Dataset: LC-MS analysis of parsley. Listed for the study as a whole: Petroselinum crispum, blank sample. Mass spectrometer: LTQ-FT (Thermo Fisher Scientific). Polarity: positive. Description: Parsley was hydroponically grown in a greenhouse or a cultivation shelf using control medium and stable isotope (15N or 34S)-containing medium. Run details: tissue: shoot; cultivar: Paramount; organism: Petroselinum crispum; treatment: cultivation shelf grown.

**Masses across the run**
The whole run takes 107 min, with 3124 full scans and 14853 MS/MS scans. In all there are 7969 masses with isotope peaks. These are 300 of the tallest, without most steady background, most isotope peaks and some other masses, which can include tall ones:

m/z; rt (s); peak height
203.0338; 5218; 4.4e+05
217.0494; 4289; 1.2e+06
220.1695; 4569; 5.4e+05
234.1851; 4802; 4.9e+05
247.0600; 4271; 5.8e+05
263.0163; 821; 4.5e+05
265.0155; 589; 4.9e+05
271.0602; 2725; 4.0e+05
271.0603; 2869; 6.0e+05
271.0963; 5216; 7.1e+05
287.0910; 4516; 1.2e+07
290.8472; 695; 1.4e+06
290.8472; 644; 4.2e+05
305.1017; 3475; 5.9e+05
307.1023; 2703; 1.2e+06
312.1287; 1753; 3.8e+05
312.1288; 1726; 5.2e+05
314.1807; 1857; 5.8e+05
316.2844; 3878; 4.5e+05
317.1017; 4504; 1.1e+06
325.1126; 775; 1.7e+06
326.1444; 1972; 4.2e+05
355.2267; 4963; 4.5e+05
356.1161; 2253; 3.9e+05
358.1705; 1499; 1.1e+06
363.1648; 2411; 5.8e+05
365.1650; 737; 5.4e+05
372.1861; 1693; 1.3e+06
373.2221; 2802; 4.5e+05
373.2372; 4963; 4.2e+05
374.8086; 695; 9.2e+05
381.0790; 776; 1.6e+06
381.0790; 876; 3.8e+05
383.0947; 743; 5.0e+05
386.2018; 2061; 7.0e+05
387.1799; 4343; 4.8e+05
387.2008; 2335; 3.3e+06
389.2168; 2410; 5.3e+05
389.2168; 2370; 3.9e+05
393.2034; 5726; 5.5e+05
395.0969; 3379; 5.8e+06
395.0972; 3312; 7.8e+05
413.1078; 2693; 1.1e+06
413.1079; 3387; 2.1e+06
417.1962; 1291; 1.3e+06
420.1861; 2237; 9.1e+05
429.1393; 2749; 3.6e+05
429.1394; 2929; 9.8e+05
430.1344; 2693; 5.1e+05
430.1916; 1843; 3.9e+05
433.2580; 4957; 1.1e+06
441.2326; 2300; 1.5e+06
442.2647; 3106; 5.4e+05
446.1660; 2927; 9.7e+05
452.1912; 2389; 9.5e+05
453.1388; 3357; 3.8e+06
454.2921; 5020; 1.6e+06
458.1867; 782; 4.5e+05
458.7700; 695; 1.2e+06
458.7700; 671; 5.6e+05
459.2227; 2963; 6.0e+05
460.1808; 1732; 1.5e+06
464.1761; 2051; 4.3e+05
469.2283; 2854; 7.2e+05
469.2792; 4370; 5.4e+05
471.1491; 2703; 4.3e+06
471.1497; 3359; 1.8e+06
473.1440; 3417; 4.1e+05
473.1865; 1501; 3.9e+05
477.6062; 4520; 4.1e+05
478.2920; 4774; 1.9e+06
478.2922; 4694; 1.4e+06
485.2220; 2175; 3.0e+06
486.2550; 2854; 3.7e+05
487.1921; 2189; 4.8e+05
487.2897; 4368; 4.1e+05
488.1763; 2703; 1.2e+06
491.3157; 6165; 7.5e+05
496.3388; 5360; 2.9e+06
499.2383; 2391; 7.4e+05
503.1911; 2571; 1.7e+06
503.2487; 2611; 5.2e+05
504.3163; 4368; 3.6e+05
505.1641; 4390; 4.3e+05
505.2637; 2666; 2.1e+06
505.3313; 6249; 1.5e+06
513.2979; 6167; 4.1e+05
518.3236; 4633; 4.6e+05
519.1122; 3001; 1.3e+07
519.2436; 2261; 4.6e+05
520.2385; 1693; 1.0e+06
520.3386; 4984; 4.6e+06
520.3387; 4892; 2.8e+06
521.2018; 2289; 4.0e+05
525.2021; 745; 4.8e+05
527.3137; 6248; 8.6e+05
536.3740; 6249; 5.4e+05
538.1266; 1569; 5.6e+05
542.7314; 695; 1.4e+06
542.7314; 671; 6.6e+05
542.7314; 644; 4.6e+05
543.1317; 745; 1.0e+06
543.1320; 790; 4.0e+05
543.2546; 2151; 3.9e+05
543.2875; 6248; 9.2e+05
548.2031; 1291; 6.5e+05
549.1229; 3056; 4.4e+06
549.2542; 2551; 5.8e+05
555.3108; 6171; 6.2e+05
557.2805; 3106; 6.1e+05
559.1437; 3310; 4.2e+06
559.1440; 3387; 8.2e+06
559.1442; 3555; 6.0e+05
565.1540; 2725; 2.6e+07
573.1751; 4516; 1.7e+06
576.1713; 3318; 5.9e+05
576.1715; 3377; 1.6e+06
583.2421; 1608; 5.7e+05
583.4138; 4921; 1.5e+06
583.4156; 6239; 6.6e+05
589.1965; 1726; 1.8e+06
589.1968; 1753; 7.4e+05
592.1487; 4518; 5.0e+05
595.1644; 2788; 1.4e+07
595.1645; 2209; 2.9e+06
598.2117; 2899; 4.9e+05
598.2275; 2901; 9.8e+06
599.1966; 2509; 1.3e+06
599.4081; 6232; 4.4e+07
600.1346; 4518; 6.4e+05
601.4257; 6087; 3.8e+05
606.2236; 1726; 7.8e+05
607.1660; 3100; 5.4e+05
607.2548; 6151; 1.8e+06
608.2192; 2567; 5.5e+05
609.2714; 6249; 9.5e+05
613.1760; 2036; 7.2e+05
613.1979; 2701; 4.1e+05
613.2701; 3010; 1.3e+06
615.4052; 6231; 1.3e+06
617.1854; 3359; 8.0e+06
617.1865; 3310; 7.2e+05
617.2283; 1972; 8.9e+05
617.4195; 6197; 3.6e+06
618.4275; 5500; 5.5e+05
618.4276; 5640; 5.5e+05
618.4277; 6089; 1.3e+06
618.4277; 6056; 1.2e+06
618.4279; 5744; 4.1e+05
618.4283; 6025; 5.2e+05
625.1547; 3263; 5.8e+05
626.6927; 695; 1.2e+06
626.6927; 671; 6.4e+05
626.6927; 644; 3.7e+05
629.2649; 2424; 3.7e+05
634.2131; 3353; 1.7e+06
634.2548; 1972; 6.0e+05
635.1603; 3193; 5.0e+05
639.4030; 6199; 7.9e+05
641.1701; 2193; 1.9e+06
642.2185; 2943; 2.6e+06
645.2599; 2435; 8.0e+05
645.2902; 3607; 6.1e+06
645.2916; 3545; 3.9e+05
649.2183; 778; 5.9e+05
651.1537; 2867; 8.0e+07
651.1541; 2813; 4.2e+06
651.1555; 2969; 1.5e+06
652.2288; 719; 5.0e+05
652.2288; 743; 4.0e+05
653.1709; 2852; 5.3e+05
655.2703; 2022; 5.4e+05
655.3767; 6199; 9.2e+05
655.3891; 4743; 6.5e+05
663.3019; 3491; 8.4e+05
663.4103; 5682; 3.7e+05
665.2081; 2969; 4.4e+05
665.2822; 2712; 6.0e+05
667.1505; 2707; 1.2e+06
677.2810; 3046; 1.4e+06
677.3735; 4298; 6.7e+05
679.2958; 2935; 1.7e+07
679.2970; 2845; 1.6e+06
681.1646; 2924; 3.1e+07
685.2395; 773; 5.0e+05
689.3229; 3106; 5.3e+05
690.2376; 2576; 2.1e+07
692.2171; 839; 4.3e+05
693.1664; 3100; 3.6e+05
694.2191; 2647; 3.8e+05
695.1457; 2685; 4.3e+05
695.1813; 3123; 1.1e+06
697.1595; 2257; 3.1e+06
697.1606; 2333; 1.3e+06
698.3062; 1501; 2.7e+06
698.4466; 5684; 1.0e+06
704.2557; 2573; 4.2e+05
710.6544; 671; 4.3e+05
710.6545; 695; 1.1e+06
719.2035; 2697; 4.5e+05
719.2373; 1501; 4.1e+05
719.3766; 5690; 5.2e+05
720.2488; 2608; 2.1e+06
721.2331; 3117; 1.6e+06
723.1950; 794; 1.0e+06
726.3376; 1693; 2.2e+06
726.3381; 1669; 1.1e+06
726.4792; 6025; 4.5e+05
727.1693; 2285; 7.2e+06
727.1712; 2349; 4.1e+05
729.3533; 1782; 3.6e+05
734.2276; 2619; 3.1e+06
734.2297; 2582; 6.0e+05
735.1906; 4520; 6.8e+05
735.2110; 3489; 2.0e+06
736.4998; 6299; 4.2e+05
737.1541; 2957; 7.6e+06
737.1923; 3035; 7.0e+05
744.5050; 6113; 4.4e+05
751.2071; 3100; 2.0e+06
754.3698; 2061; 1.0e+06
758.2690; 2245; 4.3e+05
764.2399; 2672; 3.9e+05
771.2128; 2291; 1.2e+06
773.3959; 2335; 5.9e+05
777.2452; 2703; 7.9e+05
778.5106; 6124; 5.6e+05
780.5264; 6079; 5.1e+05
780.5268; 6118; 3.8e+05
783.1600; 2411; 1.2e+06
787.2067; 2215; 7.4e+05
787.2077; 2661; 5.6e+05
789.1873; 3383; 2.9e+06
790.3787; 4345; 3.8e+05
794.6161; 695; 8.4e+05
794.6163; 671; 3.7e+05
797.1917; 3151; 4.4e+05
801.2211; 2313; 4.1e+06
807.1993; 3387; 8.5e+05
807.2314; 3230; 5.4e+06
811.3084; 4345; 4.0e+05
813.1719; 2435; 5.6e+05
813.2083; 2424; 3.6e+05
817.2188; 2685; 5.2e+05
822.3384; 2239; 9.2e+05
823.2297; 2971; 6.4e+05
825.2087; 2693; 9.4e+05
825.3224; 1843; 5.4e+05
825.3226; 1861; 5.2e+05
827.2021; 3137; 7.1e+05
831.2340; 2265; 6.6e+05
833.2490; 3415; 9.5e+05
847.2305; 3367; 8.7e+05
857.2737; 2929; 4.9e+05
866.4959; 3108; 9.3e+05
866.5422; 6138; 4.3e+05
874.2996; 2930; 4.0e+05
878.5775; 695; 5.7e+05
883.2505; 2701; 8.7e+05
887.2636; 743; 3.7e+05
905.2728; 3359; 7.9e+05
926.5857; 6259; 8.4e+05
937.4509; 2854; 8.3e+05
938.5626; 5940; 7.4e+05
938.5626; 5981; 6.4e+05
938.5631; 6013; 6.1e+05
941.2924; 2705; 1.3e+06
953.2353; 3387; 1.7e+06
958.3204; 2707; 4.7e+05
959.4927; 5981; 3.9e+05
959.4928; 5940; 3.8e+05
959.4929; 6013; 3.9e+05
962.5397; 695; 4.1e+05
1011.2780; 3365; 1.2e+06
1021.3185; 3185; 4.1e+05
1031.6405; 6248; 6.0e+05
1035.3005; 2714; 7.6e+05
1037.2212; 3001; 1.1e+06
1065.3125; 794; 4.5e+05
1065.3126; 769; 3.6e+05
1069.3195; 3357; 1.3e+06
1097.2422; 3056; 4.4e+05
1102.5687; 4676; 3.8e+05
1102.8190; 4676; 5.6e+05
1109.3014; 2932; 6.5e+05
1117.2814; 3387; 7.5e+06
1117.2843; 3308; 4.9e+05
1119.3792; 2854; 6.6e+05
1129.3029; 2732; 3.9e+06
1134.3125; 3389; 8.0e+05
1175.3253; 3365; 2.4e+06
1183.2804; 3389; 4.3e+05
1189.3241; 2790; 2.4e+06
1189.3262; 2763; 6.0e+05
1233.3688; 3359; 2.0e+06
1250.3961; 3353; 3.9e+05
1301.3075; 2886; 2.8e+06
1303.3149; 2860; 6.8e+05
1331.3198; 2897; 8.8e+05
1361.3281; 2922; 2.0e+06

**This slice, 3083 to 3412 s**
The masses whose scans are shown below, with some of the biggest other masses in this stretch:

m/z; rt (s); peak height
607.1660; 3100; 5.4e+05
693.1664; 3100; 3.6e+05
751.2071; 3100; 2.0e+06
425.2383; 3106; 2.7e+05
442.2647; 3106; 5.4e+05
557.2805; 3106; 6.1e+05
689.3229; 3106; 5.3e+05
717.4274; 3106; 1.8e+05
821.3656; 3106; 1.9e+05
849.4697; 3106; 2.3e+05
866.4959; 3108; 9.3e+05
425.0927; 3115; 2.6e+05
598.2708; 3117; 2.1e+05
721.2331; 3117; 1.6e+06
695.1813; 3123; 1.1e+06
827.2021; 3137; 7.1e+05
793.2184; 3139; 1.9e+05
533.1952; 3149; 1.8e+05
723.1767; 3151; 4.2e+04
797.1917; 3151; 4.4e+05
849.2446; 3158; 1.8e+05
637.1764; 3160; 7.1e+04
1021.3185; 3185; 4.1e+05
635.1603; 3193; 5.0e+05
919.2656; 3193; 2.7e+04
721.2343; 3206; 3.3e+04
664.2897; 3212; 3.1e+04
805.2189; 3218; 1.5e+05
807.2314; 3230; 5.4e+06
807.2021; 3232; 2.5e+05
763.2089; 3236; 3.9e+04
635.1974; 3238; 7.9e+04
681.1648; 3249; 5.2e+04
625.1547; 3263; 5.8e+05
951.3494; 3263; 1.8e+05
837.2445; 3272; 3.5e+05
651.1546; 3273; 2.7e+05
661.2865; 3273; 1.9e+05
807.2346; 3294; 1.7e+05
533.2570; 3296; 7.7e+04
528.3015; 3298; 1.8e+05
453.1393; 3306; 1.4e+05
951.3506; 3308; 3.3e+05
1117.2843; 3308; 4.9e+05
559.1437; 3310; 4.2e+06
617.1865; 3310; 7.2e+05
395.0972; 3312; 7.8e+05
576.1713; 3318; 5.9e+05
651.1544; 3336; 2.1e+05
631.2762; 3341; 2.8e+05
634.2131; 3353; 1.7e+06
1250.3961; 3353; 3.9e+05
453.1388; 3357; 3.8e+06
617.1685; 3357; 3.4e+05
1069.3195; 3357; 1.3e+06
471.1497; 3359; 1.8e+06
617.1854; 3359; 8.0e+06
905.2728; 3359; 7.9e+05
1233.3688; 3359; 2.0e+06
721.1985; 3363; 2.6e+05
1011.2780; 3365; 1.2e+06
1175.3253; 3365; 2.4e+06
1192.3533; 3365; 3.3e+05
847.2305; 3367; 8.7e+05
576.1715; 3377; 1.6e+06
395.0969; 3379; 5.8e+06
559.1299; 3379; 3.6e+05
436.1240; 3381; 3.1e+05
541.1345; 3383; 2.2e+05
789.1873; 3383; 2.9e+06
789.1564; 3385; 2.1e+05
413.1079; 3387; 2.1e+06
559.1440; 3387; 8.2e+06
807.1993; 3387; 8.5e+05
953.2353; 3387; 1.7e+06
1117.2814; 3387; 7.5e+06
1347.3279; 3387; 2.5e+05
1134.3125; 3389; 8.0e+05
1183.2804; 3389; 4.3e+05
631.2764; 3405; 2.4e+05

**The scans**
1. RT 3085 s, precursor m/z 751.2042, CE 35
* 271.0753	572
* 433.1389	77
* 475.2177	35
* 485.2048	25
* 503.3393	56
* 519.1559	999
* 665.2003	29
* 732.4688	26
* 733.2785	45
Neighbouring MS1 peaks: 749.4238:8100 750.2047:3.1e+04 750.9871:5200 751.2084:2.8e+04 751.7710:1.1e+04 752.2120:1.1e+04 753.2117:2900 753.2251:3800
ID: Candidate ion formulas, none certain: C42H36KN2O9+ 0.09.

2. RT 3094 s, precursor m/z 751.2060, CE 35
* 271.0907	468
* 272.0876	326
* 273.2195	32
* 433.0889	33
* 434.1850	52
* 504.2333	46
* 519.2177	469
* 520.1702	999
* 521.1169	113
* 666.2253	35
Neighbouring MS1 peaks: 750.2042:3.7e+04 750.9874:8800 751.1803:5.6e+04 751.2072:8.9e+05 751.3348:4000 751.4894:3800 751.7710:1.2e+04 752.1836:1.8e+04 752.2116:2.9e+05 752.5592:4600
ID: Candidate ion formulas, none certain: C28H40N4O18P+ 0.13.

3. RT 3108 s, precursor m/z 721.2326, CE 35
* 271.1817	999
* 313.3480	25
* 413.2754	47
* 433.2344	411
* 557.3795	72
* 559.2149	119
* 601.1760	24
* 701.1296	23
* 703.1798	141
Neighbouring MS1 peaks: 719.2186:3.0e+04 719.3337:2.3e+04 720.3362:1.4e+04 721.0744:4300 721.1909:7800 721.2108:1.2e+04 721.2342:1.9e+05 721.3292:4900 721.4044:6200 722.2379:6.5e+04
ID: Candidate ion formulas, none certain: C27H46O20P+ 0.42.

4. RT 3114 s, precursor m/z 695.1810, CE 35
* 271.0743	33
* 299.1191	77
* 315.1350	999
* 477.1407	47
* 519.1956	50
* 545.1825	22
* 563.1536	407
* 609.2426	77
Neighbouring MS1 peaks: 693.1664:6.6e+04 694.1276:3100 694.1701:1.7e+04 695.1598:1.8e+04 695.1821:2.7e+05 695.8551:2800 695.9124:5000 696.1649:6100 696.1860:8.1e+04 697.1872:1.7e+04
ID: Candidate ion formulas, none certain: C25H36N4O17P+ 0.09.

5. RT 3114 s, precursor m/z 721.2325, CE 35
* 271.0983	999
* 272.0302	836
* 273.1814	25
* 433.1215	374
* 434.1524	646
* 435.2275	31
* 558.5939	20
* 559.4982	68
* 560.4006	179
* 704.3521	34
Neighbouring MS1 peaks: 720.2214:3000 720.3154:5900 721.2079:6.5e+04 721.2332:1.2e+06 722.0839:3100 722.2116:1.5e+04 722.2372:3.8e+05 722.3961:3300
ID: Candidate ion formulas, none certain: C28H42N4O16P+ 0.13.

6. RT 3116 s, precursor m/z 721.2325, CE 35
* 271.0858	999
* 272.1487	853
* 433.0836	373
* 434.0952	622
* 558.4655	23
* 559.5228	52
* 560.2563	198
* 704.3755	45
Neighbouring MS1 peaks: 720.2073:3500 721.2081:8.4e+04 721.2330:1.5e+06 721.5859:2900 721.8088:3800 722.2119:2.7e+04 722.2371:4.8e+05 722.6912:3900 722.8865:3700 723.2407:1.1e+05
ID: Candidate ion formulas, none certain: C29H41N2O19+ 0.15.

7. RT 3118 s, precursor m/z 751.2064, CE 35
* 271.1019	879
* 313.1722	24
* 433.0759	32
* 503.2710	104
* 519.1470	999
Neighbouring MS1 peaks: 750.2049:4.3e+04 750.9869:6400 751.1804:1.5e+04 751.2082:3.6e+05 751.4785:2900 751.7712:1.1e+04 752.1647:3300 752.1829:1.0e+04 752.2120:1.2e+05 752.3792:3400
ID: Candidate ion formulas, none certain: C28H40N4O18P+ 0.19; C38H41O12P2+ 0.11.

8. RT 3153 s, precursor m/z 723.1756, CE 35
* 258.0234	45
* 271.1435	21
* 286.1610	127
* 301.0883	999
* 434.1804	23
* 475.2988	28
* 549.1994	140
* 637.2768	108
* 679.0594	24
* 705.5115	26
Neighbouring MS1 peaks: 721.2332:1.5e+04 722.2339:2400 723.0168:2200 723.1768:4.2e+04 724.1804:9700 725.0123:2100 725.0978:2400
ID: Candidate ion formulas, none certain: C26H36N4O18P+ 0.09.

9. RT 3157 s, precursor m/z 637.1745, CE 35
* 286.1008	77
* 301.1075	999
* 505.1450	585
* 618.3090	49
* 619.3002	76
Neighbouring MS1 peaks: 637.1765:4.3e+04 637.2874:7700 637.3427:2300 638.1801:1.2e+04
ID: Unknown.

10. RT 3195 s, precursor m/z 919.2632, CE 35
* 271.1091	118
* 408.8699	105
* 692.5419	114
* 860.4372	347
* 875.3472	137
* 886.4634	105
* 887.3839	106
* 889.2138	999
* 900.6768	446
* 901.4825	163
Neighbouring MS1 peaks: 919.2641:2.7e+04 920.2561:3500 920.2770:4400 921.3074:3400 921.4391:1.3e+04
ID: Best ion formula, uncertain: C44H48NaO20+. Some main peaks are unassigned, so the spectrum may be mixed.

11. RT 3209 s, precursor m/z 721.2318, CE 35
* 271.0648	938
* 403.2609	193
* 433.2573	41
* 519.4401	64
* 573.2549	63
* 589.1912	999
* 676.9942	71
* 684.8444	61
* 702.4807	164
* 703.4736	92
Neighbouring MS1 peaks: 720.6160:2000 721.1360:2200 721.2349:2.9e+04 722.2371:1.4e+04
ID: Best ion formula, uncertain: C32H42NaO17+.
Peak formulas, by exact mass: 403.2609 = C26H36NaO2+; 271.0648 = C8H15O10+

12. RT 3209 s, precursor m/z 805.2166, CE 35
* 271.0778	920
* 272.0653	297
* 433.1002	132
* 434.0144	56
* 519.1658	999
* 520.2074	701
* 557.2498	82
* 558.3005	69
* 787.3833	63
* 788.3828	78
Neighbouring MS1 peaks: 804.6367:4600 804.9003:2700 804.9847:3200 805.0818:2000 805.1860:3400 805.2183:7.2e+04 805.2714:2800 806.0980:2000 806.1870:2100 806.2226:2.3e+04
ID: Best ion formula, uncertain: C35H42NaO20+.
Peak formulas, by exact mass: 519.1658 = C29H27O9+; 272.0653 = C13H13NaO5+•; 271.0778 = C10H16NaO7+
Structure candidates for C35H42O20 [M+Na]+, most likely first: CC(=O)OC1C(C)OC(OCC2OC(Oc3c(-c4ccc(O)cc4)oc4cc(O)cc(O)c4c3=O)C(O)C(O)C2O)C(O)C1OC1OC(C)C(O)C(O)C1O: 0.13; CC(=O)OC1C(O)C(OCC2OC(Oc3c(-c4ccc(O)cc4)oc4cc(O)cc(O)c4c3=O)C(O)C(O)C2O)OC(C)C1OC1OC(C)C(O)C(O)C1O: 0.03; none of these: 0.84

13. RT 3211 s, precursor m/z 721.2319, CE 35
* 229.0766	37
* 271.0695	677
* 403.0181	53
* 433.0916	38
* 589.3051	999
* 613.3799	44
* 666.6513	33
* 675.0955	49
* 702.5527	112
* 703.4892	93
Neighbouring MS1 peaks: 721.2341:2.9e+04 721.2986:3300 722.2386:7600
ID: Unknown.

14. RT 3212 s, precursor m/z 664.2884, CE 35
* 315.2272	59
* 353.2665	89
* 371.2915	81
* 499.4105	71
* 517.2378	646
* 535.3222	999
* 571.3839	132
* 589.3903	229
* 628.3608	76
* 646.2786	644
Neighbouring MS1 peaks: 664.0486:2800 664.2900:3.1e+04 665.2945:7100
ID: Losses from the precursor: H2O to 646.2786. Candidate ion formulas, none certain: C38H43NNaO8+ 0.70. Top candidate: [M+Na]+ of C38H43NO8. Under C38H43NNaO8+: fragments: 646.2786 C38H41NNaO7+, 517.2378 C35H33O4+.

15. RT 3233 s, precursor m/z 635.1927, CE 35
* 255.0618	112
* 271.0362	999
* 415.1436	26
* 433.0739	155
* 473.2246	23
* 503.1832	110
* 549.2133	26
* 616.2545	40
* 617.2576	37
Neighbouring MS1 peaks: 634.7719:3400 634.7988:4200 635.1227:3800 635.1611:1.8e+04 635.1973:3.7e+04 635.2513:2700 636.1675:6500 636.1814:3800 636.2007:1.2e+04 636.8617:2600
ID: Candidate ion formulas, none certain: C25H35N2O17+ 0.30.

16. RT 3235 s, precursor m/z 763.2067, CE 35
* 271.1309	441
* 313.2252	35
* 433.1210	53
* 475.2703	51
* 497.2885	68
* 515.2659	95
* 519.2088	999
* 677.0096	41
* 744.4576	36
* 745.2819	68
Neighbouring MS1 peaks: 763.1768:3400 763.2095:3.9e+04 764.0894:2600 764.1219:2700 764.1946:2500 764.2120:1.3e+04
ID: Best ion formula, uncertain: C33H40NaO19+.
Peak formulas, by exact mass: 519.2088 = C23H35O13+; 271.1309 = C15H20NaO3+
Structure candidates for C33H40O19 [M+Na]+, most likely first: Kaempferol-3-Glucoside-2''-Rhamnoside-7-Rhamnoside, CC1OC(Oc2cc(O)c3c(=O)c(OC4OC(CO)C(O)C(O)C4OC4OC(C)C(O)C(O)C4O)c(-c4ccc(O)cc4)oc3c2)C(O)C(O)C1O: 0.17; Kaempferol-3-O-robinoside-7-O-rhamnoside, CC1OC(OCC2OC(Oc3c(-c4ccc(O)cc4)oc4cc(OC5OC(C)C(O)C(O)C5O)cc(O)c4c3=O)C(O)C(O)C2O)C(O)C(O)C1O: 0.05; CC1OC(Oc2c(-c3ccc(O)cc3)oc3cc(OC4OC(CO)C(O)C(O)C4OC4OC(C)C(O)C(O)C4O)cc(O)c3c2=O)C(O)C(O)C1O: 0.04; none of these: 0.74

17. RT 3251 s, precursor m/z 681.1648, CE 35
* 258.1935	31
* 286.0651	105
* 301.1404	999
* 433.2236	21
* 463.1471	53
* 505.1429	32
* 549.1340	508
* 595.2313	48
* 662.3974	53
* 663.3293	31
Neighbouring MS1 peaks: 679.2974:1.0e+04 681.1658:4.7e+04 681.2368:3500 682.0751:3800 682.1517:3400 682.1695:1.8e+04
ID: Candidate ion formulas, none certain: C22H39N2O18P2+ 0.11.

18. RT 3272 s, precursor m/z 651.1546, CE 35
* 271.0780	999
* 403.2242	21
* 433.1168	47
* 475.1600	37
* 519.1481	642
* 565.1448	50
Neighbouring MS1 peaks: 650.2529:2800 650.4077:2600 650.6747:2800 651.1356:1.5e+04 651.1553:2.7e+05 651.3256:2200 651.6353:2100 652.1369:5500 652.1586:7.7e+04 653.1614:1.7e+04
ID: The ion is C29H31O17+. A better scan would help confirm this.

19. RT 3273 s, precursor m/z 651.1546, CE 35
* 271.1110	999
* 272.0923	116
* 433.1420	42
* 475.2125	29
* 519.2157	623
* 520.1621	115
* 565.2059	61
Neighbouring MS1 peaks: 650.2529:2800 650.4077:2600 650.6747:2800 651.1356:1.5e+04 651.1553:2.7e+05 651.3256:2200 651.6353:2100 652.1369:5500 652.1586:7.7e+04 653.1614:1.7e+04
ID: The ion is C29H31O17+. A better scan would help confirm this.
Peak formulas, by exact mass: 271.1110 = C20H15O+

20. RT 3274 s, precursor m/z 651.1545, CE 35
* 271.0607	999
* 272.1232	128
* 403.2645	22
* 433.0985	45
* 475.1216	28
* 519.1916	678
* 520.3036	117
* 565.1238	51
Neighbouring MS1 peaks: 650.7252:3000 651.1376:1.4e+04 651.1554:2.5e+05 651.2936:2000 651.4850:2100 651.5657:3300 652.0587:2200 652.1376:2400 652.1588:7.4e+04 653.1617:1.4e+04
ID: The ion is C29H31O17+. A better scan would help confirm this.
Peak formulas, by exact mass: 433.0985 = C17H21O13+; 271.0607 = C15H11O5+

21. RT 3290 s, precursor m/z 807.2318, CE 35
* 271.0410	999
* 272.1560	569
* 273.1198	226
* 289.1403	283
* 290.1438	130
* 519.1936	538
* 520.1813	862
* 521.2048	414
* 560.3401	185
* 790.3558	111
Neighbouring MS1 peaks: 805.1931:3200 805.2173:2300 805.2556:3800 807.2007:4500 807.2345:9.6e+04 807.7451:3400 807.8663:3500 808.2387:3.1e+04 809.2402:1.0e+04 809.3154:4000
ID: Best ion formula, uncertain: C35H44NaO20+.

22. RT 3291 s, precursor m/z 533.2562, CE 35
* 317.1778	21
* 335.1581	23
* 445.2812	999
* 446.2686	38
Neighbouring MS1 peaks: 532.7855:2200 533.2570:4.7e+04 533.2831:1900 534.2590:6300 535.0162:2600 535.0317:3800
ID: Candidate ion formulas, none certain: C28H36F3N4OS+ 0.09.

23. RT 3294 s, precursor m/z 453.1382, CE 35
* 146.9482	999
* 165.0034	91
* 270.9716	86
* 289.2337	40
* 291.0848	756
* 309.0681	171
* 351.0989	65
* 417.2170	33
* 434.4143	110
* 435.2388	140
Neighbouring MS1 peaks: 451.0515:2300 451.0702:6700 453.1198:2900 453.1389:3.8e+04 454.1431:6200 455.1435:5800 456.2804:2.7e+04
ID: Losses from the precursor: C6H10O5 to 291.0848. Candidate ion formulas, none certain: C15H26N4O10P+ 0.57. Top candidate: [M+H]+ of C15H25N4O10P.

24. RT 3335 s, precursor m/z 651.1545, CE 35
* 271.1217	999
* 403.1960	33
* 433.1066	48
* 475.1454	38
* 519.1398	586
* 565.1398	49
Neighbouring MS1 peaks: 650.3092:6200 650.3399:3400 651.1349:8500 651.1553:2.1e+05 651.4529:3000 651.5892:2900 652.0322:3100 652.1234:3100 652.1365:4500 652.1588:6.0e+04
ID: Candidate ion formulas, none certain: C23H32N4O16P+ 0.13.

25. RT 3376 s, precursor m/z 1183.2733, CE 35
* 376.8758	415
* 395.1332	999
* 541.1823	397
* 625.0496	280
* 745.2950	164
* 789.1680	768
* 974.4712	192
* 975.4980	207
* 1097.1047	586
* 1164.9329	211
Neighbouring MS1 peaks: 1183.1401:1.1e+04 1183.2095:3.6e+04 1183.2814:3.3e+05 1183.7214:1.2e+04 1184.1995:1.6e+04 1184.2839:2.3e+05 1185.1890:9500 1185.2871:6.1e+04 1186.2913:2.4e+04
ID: Best ion formula, uncertain: C52H56NaO30+. Some main peaks are unassigned, so the spectrum may be mixed.

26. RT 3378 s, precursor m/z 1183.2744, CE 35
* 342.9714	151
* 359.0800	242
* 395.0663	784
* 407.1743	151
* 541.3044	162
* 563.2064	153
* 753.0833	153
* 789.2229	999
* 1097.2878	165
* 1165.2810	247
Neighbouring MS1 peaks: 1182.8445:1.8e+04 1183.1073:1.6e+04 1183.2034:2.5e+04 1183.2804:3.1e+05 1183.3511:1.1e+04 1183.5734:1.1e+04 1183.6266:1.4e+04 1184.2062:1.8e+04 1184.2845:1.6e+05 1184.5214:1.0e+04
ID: Best ion formula, uncertain: C52H56NaO30+.
Peak formulas, by exact mass: 407.1743 = C14H31O13+; 359.0800 = C9H20NaO13+

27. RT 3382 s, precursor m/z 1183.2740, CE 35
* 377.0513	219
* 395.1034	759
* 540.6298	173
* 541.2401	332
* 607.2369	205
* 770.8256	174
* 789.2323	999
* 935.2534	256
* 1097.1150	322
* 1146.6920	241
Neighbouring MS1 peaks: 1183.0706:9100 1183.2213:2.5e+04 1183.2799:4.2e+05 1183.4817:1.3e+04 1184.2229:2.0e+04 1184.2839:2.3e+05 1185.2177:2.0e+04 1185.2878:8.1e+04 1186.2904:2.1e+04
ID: Best ion formula, uncertain: C52H56NaO30+.
Peak formulas, by exact mass: 377.0513 = C17H13O10+

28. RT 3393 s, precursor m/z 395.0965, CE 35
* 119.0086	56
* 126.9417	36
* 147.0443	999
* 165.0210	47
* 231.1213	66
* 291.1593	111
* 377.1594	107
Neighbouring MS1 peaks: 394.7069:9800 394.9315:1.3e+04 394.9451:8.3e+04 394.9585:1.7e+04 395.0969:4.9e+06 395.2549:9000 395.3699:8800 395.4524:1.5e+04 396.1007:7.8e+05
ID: Candidate ion formulas, none certain: C12H20N4O9P+ 0.33.

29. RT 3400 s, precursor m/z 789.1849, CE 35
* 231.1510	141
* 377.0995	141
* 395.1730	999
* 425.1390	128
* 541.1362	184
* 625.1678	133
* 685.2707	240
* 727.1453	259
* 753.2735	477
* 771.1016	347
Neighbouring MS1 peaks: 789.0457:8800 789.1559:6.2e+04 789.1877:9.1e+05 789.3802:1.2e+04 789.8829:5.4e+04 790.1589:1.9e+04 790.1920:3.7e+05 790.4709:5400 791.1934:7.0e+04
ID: Best ion formula, uncertain: C36H37O20+. A better scan would help confirm this.

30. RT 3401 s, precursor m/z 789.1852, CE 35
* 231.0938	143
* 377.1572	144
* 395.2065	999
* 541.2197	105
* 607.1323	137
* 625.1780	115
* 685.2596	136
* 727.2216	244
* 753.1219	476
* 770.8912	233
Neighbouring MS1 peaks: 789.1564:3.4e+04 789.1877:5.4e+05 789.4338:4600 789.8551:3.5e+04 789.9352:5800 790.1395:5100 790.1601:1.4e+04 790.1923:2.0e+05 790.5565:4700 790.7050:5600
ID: Best ion formula, uncertain: C36H37O20+. A better scan would help confirm this.

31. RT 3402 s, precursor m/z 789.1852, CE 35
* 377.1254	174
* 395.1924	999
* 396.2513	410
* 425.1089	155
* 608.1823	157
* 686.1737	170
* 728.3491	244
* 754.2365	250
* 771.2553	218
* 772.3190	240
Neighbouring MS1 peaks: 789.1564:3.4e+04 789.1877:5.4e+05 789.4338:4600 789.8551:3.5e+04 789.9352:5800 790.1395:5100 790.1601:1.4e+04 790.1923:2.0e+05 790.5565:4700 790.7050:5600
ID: Best ion formula, uncertain: C36H37O20+. A better scan would help confirm this.

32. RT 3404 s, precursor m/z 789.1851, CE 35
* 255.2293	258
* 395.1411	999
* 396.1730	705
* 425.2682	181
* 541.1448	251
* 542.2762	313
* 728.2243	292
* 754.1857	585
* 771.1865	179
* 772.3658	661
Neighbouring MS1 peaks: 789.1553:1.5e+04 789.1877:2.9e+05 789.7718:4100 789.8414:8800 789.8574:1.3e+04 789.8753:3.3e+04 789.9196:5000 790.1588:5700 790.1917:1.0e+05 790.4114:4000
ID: Best ion formula, uncertain: C36H37O20+. A better scan would help confirm this.

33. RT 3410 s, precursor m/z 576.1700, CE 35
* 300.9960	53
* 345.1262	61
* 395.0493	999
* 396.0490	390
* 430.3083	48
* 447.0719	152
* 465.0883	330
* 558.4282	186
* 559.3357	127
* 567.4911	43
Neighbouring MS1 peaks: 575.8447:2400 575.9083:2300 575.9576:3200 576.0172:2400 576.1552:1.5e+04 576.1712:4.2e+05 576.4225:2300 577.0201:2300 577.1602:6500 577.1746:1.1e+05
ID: Candidate ion formulas, none certain: C27H30NO13+ 0.41.

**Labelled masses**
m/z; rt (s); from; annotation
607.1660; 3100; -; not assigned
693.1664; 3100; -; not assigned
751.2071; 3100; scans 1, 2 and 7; not assigned
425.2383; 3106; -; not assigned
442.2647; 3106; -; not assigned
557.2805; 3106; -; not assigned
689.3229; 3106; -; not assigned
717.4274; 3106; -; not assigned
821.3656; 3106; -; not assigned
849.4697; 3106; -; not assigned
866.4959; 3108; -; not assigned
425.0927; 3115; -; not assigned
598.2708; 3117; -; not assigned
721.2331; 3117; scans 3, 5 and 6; not assigned
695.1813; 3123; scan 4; not assigned
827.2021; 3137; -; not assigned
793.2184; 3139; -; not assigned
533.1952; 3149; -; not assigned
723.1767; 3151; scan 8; not assigned
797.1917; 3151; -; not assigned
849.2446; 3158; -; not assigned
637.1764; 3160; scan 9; not assigned
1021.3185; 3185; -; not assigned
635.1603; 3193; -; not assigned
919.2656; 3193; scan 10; tentatively C44H48NaO20+ (the spectrum may be mixed)
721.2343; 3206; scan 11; tentatively C32H42NaO17+
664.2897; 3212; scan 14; not assigned
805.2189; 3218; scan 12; tentatively C35H42NaO20+
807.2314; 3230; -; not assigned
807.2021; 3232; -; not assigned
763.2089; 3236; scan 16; tentatively C33H40NaO19+
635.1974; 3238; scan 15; not assigned
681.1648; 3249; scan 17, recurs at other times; not assigned (perhaps background, or a peak's tail)
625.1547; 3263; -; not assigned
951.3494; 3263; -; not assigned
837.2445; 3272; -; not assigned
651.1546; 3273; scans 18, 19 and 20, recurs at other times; probably C29H31O17+ (perhaps background, or a peak's tail)
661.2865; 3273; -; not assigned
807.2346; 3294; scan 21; tentatively C35H44NaO20+
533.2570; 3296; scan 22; not assigned
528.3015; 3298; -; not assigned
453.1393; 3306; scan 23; not assigned
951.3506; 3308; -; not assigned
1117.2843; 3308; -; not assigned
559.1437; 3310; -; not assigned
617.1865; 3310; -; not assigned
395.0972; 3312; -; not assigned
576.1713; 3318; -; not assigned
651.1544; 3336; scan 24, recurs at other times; not assigned (perhaps background, or a peak's tail)
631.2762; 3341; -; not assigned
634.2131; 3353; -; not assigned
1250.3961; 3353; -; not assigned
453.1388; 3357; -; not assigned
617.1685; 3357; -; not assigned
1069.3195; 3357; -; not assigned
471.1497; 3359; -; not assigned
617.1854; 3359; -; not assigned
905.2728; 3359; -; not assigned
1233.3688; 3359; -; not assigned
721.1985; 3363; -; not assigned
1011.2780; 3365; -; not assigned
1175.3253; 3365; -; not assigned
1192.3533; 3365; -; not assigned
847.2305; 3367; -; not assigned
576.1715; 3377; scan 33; not assigned
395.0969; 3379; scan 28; not assigned
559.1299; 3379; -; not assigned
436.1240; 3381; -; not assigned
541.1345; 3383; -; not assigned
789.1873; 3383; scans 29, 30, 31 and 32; tentatively C36H37O20+
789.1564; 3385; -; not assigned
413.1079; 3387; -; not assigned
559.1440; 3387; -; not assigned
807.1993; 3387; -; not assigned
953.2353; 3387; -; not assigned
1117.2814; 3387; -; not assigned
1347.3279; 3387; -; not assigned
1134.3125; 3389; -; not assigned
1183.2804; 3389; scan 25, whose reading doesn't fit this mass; not assigned
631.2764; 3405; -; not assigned